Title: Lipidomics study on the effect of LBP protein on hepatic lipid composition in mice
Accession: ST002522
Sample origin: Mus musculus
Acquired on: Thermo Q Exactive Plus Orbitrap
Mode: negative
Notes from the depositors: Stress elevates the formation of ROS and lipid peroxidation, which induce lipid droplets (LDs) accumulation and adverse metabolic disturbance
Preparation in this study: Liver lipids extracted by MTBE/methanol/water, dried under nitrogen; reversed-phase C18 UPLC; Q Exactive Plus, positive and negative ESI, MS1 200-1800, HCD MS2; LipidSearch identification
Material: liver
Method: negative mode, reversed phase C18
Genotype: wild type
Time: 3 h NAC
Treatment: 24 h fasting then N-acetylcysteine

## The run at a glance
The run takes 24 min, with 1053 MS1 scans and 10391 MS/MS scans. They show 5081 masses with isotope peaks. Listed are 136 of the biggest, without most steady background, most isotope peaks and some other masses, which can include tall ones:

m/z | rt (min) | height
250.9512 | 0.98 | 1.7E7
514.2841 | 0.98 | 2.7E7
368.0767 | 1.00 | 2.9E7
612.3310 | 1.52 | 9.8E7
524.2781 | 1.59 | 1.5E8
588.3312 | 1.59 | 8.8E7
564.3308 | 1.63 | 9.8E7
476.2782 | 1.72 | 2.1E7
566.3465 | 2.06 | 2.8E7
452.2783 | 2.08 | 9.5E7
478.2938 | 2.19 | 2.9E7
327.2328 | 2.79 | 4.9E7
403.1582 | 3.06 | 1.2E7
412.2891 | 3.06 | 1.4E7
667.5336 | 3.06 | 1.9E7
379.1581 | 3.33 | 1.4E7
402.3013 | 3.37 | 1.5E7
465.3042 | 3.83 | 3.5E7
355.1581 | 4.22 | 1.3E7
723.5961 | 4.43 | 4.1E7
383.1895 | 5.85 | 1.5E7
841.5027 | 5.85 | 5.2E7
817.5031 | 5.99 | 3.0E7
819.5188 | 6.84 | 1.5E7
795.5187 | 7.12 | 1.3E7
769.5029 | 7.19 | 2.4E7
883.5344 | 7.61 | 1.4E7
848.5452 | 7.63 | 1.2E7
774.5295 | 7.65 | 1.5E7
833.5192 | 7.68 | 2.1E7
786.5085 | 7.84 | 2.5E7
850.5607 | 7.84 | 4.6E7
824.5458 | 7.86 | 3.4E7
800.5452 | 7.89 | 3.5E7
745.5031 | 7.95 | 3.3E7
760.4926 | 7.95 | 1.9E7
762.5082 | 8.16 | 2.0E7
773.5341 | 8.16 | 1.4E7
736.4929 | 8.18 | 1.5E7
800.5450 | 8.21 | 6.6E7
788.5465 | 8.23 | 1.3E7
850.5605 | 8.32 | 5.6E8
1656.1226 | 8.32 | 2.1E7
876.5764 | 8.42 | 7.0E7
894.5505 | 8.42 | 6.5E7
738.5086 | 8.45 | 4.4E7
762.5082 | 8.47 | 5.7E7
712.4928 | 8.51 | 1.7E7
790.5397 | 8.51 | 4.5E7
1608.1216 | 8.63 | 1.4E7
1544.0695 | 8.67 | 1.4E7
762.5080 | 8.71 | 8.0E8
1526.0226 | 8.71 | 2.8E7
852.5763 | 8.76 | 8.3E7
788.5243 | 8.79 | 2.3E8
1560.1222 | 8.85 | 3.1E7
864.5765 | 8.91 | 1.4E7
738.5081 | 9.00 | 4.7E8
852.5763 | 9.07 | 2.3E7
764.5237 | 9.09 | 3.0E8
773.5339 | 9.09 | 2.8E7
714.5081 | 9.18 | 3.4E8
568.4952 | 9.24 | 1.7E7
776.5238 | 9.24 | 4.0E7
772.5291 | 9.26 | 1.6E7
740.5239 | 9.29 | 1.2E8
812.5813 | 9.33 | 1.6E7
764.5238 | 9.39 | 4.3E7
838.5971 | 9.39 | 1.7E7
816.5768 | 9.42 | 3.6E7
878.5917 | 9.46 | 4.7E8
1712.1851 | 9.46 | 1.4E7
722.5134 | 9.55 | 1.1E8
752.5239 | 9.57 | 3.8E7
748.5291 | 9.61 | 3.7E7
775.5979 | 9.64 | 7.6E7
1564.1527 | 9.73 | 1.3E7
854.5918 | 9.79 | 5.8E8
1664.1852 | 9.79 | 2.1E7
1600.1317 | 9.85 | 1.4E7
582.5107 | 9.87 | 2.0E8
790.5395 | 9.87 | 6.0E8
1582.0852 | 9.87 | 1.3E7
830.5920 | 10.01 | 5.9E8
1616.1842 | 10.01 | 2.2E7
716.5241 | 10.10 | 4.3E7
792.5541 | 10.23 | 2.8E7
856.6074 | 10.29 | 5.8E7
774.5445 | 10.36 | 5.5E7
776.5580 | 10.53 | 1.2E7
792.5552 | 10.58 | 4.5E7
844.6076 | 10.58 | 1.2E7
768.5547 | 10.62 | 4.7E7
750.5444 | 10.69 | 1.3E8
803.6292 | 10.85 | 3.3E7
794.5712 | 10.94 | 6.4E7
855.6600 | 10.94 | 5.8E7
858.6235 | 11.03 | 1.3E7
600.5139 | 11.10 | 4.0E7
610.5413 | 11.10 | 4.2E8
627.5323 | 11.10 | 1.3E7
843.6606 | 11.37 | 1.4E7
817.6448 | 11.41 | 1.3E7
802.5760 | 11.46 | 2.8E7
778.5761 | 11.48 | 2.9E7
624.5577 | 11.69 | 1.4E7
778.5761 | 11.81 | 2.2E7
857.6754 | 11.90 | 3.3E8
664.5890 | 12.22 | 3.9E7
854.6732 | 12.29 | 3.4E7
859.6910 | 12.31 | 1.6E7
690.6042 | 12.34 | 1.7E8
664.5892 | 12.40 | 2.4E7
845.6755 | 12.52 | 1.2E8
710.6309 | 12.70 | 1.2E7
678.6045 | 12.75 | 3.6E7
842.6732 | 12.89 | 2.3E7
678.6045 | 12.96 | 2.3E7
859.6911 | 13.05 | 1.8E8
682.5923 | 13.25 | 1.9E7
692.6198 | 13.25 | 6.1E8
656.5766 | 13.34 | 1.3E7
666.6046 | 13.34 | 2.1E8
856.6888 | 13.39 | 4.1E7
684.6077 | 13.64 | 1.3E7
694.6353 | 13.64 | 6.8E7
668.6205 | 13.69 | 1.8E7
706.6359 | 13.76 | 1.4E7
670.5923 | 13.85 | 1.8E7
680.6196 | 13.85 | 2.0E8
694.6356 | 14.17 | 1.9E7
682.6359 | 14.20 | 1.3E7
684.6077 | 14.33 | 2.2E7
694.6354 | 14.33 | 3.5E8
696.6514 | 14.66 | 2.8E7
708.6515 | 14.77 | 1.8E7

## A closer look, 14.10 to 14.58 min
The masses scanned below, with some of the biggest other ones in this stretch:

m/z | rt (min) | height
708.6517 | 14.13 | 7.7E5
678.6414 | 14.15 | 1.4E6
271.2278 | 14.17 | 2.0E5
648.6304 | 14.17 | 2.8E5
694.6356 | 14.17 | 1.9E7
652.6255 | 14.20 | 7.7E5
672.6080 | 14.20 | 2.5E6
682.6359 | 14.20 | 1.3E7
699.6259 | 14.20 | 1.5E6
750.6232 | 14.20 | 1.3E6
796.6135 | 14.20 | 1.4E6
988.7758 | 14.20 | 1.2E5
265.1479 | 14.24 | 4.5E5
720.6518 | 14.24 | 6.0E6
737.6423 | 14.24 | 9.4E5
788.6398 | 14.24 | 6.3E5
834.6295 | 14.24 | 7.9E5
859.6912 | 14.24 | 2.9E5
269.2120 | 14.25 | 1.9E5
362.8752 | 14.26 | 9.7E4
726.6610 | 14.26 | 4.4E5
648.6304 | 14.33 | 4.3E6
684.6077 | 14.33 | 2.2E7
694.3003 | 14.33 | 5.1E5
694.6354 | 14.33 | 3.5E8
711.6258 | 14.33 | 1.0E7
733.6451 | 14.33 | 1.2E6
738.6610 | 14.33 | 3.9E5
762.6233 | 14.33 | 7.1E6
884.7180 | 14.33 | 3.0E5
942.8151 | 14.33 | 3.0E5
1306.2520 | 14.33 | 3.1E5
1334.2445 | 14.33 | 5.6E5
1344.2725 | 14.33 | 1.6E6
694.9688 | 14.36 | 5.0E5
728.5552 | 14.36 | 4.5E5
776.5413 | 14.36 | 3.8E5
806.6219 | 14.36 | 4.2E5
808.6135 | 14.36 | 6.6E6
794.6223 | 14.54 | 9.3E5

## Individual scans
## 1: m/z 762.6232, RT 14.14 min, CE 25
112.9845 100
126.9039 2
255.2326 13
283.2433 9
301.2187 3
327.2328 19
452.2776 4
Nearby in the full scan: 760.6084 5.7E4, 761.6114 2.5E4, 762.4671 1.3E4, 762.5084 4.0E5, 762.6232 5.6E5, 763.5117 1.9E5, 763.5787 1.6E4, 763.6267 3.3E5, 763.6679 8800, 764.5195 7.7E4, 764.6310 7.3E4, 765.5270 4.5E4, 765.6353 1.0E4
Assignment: Best ion formula, uncertain: C44H85NNaO7-. Another ion of the same compound would help confirm this.

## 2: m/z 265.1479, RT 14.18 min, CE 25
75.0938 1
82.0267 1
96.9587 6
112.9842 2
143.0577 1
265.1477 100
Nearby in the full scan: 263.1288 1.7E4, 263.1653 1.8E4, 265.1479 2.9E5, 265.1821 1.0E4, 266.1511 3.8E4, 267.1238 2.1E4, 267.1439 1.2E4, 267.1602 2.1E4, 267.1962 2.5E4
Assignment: Best ion formula, uncertain: C12H25O4S-.

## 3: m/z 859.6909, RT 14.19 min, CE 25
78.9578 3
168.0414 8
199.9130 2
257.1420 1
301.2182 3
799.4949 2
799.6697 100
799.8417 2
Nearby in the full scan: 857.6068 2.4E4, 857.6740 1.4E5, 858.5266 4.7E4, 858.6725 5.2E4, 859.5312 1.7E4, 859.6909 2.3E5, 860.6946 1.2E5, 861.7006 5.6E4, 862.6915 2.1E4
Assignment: Likely formula C47H95N2O6P ([M+HCOO]-, ion C48H96N2O8P-). (p = 0.90).
Annotated peaks: 799.6697 C46H92N2O6P- (C2H4O2 lost)

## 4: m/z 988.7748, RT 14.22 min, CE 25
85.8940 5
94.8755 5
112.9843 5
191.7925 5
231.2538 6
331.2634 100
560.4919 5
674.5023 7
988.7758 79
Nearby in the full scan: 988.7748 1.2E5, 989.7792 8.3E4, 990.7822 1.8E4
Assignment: Likely formula C59H108NO8P ([M-H]-, ion C59H107NO8P-). (p = 0.72). Class: Glycerophospholipids.
Annotated peaks: 988.7758 C59H107NO8P- precursor; 331.2634 C22H35O2-
Chance of each structure for C59H108NO8P [M-H]-: CCCCCC=CCC=CCC=CCC=CCCCCCC(=O)OC(COC=CCCCCCCCCCCCCCCCCCCCC)COP(=O)(O)OCCNC(=O)CCCCCCCCC: 0.12; CCCCCC=CCC=CCC=CCC=CCCCCCC(=O)OC(COC=CCCCCCCCCCCCCCC)COP(=O)(O)OCCNC(=O)CCCCCCCCCCCCCCC: 0.10; CCCCCC=CCC=CCC=CCC=CCCCCCC(=O)OC(COC=CCCCCCCCCCCCCCCCCCC)COP(=O)(O)OCCNC(=O)CCCCCCCCCCC: 0.10; CCCCCC=CCC=CCC=CCC=CCCCCCC(=O)OC(COC=CCCCCCCCCCCCCCCCC)COP(=O)(O)OCCNC(=O)CCCCCCCCCCCCC: 0.10; CCCCCC=CCC=CCC=CCC=CCCCCCC(=O)OC(COC=CCCCCCCCCCCCCCCCCCCCCCCCC)COP(=O)(O)OCCNC(=O)CCCCC: 0.09; none of these: 0.49

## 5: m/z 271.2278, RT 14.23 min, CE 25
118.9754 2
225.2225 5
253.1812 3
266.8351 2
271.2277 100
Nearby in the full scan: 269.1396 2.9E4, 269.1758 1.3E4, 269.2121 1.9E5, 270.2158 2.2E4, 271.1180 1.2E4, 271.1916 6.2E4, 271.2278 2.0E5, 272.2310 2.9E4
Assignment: The ion is C16H31O3-.

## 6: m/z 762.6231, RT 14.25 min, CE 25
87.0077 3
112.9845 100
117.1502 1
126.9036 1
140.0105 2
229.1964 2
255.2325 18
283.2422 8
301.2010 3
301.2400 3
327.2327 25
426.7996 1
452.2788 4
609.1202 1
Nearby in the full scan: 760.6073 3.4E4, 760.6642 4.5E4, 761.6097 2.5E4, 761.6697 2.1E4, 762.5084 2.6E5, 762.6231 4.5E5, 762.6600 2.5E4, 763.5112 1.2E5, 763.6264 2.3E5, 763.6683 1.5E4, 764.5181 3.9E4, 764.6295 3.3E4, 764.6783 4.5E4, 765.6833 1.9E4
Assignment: The ion is C44H85NNaO7-. Another ion of the same compound would help confirm this.

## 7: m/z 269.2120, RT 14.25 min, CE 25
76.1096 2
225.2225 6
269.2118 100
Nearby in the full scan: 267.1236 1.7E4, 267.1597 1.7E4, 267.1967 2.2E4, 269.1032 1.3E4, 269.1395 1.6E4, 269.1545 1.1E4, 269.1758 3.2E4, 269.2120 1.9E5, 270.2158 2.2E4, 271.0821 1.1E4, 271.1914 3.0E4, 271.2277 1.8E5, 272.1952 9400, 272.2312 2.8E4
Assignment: The ion is C16H29O3-. A better scan would help confirm this. (p = 0.94).
Annotated peaks: 269.2118 C16H29O3- precursor; 225.2225 C15H29O- (CO2 lost)

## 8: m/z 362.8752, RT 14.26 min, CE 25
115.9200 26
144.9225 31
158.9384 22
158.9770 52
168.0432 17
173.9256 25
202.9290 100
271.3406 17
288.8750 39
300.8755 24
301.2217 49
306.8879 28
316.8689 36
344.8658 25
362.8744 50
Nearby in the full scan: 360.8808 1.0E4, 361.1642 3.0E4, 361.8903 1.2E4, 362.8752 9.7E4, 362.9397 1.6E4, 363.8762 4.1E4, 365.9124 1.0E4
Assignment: Reads as inorganic or metal-containing ion. (p = 0.80)

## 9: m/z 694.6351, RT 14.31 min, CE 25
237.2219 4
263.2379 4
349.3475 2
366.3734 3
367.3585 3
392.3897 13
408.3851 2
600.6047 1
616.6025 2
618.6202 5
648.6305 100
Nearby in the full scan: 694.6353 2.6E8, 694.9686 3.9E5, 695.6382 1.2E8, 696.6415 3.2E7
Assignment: The ion is C43H84NO5-. (p = 1.00). Class: Sphingolipids.
Annotated peaks: 648.6305 C42H82NO3- (CH2O2 lost); 618.6202 C41H80NO2- (C2H4O3 lost); 392.3897 C26H50NO-; 263.2379 C18H31O-

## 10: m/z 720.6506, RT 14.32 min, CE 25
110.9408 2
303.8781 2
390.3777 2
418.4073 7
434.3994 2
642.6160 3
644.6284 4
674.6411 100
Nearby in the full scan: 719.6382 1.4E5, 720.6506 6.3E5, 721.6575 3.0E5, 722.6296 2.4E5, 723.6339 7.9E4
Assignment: Best ion formula, uncertain: C45H86NO5-. A better scan would help confirm this.

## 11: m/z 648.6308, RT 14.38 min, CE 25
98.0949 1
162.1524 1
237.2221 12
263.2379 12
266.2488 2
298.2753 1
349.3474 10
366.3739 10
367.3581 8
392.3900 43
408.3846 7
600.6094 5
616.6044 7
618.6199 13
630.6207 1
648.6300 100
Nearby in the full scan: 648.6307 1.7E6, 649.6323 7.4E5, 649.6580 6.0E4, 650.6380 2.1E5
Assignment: Elutes with scan 9, and the two masses fit one molecule, C42H83NO3, as [M+HCOO]- there and [M-H]- here. [M-H]- of Cer 42:1;O2, C42H83NO3; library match, given at the level the spectrum supports.
Annotated peaks: 648.6300 C42H82NO3- precursor; 630.6207 C42H80NO2- (H2O lost); 408.3846 C26H50NO2-; 392.3900 C26H50NO-; 367.3581 C24H47O2-; 366.3739 C24H48NO-; 349.3474 C24H45O-; 298.2753 C18H36NO2-; 266.2488 C17H32NO-; 263.2379 C18H31O-; 237.2221 C16H29O-

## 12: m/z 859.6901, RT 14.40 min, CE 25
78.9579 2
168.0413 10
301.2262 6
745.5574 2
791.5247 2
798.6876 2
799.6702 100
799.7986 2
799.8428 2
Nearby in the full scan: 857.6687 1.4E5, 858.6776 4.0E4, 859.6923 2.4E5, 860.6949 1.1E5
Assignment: Likely the lipid SM 42:1;O2 (C47H95N2O6P, [M+HCOO]-). (p = 0.88).
Annotated peaks: 799.6702 C46H92N2O6P- (C2H4O2 lost)

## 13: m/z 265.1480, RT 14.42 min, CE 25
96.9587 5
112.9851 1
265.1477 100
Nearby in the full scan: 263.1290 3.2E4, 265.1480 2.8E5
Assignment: Best ion formula, uncertain: C12H25O4S-. A better scan would help confirm this.

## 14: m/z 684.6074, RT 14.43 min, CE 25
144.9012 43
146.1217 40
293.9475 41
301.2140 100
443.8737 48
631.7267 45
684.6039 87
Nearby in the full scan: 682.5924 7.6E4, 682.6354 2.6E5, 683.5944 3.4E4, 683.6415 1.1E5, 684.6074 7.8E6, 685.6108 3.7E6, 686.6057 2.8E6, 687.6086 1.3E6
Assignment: Appears at about the same time as scan 11, and together they fit one molecule, C42H83NO3, as [M-H]- there and [M+Cl]- here. Without that clue: Reads as inorganic or metal-containing ion. (p = 0.65)

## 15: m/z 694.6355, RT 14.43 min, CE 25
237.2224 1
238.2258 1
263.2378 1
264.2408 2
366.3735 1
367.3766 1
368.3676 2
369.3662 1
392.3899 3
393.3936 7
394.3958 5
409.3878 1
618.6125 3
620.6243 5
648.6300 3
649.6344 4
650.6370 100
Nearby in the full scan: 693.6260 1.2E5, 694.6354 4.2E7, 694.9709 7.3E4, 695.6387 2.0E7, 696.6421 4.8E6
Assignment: Appears at about the same time as scan 11, and the two masses fit one molecule, C42H83NO3, as [M-H]- there and [M+HCOO]- here. The ion is then C43H84NO5-.

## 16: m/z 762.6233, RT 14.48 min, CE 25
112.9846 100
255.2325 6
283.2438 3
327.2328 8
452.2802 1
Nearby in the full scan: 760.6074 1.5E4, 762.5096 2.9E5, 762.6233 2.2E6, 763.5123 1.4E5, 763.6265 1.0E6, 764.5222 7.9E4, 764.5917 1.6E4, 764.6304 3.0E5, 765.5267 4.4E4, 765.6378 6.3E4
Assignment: Comes out with scan 11, and the two masses fit one molecule, C42H83NO3, as [M-H]- there and [M+CF3COO]- here. A weak lead: Cer 42:1;O2, C42H83NO3, [M+CF3COO]-. Another ion of the same compound would help confirm this. (p = 0.53).
Annotated peaks: 327.2328 C22H31O2-; 255.2325 C16H31O2-; 112.9846 C2F3O2-

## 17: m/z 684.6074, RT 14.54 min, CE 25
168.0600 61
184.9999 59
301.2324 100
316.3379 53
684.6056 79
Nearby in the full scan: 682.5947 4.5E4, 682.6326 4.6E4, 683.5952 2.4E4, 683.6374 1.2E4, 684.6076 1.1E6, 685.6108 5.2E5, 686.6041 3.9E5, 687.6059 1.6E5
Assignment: Appears at about the same time as scan 11, and together they fit one molecule, C42H83NO3, as [M-H]- there and [M+Cl]- here. So this ion is probably C42H83ClNO3-.

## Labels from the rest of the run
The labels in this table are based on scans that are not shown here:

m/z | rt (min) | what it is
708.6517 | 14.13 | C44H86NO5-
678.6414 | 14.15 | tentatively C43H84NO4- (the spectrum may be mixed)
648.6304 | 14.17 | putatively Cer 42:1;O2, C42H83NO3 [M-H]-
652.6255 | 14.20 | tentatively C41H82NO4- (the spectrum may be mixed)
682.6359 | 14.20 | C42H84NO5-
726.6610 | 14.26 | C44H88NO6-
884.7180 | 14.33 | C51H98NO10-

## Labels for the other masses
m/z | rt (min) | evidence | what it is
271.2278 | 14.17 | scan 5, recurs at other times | probably C16H31O3- (perhaps background, or a peak's tail)
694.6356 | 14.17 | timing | probably [M+HCOO]- of the molecule that gives 648.6304 (putatively Cer 42:1;O2)
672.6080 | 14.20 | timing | probably [M+Cl]- of the molecule that gives 682.6359 (C41H83NO3)
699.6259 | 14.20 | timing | probably [M+NO3]- of the molecule that gives 682.6359 (C41H83NO3)
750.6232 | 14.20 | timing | probably [M+HCOO+HCOONa]- of the molecule that gives 682.6359 (C41H83NO3)
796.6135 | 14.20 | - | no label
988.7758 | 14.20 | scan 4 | probably C59H108NO8P [M-H]-
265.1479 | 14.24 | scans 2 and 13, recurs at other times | tentatively C12H25O4S- (perhaps background, or a peak's tail)
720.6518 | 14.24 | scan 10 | tentatively C45H86NO5-, which with 737.6423 and 788.6398 fits [M+HCOO]- of C44H85NO3
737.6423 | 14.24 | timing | probably [M+NO3]- of the molecule that gives 720.6518 (tentatively C44H85NO3)
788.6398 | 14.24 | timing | probably [M+HCOO+HCOONa]- of the molecule that gives 720.6518 (tentatively C44H85NO3)
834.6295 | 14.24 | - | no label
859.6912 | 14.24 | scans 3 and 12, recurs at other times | likely SM 42:1;O2, C47H95N2O6P [M+HCOO]- (perhaps background, or a peak's tail)
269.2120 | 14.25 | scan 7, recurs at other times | probably C16H29O3- (perhaps background, or a peak's tail)
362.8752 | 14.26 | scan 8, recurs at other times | probably an inorganic or metal-containing ion (perhaps background, or a peak's tail)
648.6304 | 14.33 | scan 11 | putatively Cer 42:1;O2, C42H83NO3 [M-H]-
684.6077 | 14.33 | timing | probably [M+Cl]- of the molecule that gives 648.6304 (putatively Cer 42:1;O2)
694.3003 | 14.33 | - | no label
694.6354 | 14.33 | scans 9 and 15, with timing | probably [M+HCOO]- of the molecule that gives 648.6304 (putatively Cer 42:1;O2)
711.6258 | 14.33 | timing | probably [M+NO3]- of the molecule that gives 648.6304 (putatively Cer 42:1;O2)
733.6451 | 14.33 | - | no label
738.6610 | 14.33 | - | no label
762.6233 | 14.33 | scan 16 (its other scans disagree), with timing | probably [M+CF3COO]- of the molecule that gives 648.6304 (putatively Cer 42:1;O2)
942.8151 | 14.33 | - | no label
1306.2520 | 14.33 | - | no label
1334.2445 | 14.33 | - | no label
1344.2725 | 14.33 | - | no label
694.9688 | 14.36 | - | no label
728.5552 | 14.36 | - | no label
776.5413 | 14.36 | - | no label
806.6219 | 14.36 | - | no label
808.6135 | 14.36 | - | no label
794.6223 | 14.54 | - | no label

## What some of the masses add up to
- At 14.17 min, 2 masses probably come from one molecule, putatively Cer 42:1;O2 (C42H83NO3): 648.6304 [M-H]- and 694.6356 [M+HCOO]-.
- At 14.20 min, 4 masses probably come from one molecule, C41H83NO3: 682.6359 [M+HCOO]-, 672.6080 [M+Cl]-, 699.6259 [M+NO3]- and 750.6232 [M+HCOO+HCOONa]-.
- At 14.24 min, 3 masses probably come from one molecule, C44H85NO3: 720.6518 [M+HCOO]-, 737.6423 [M+NO3]- and 788.6398 [M+HCOO+HCOONa]-.
- At 14.33 min, 5 masses probably come from one molecule, putatively Cer 42:1;O2 (C42H83NO3): 648.6304 [M-H]-, 694.6354 [M+HCOO]-, 684.6077 [M+Cl]-, 711.6258 [M+NO3]- and 762.6233 [M+CF3COO]-.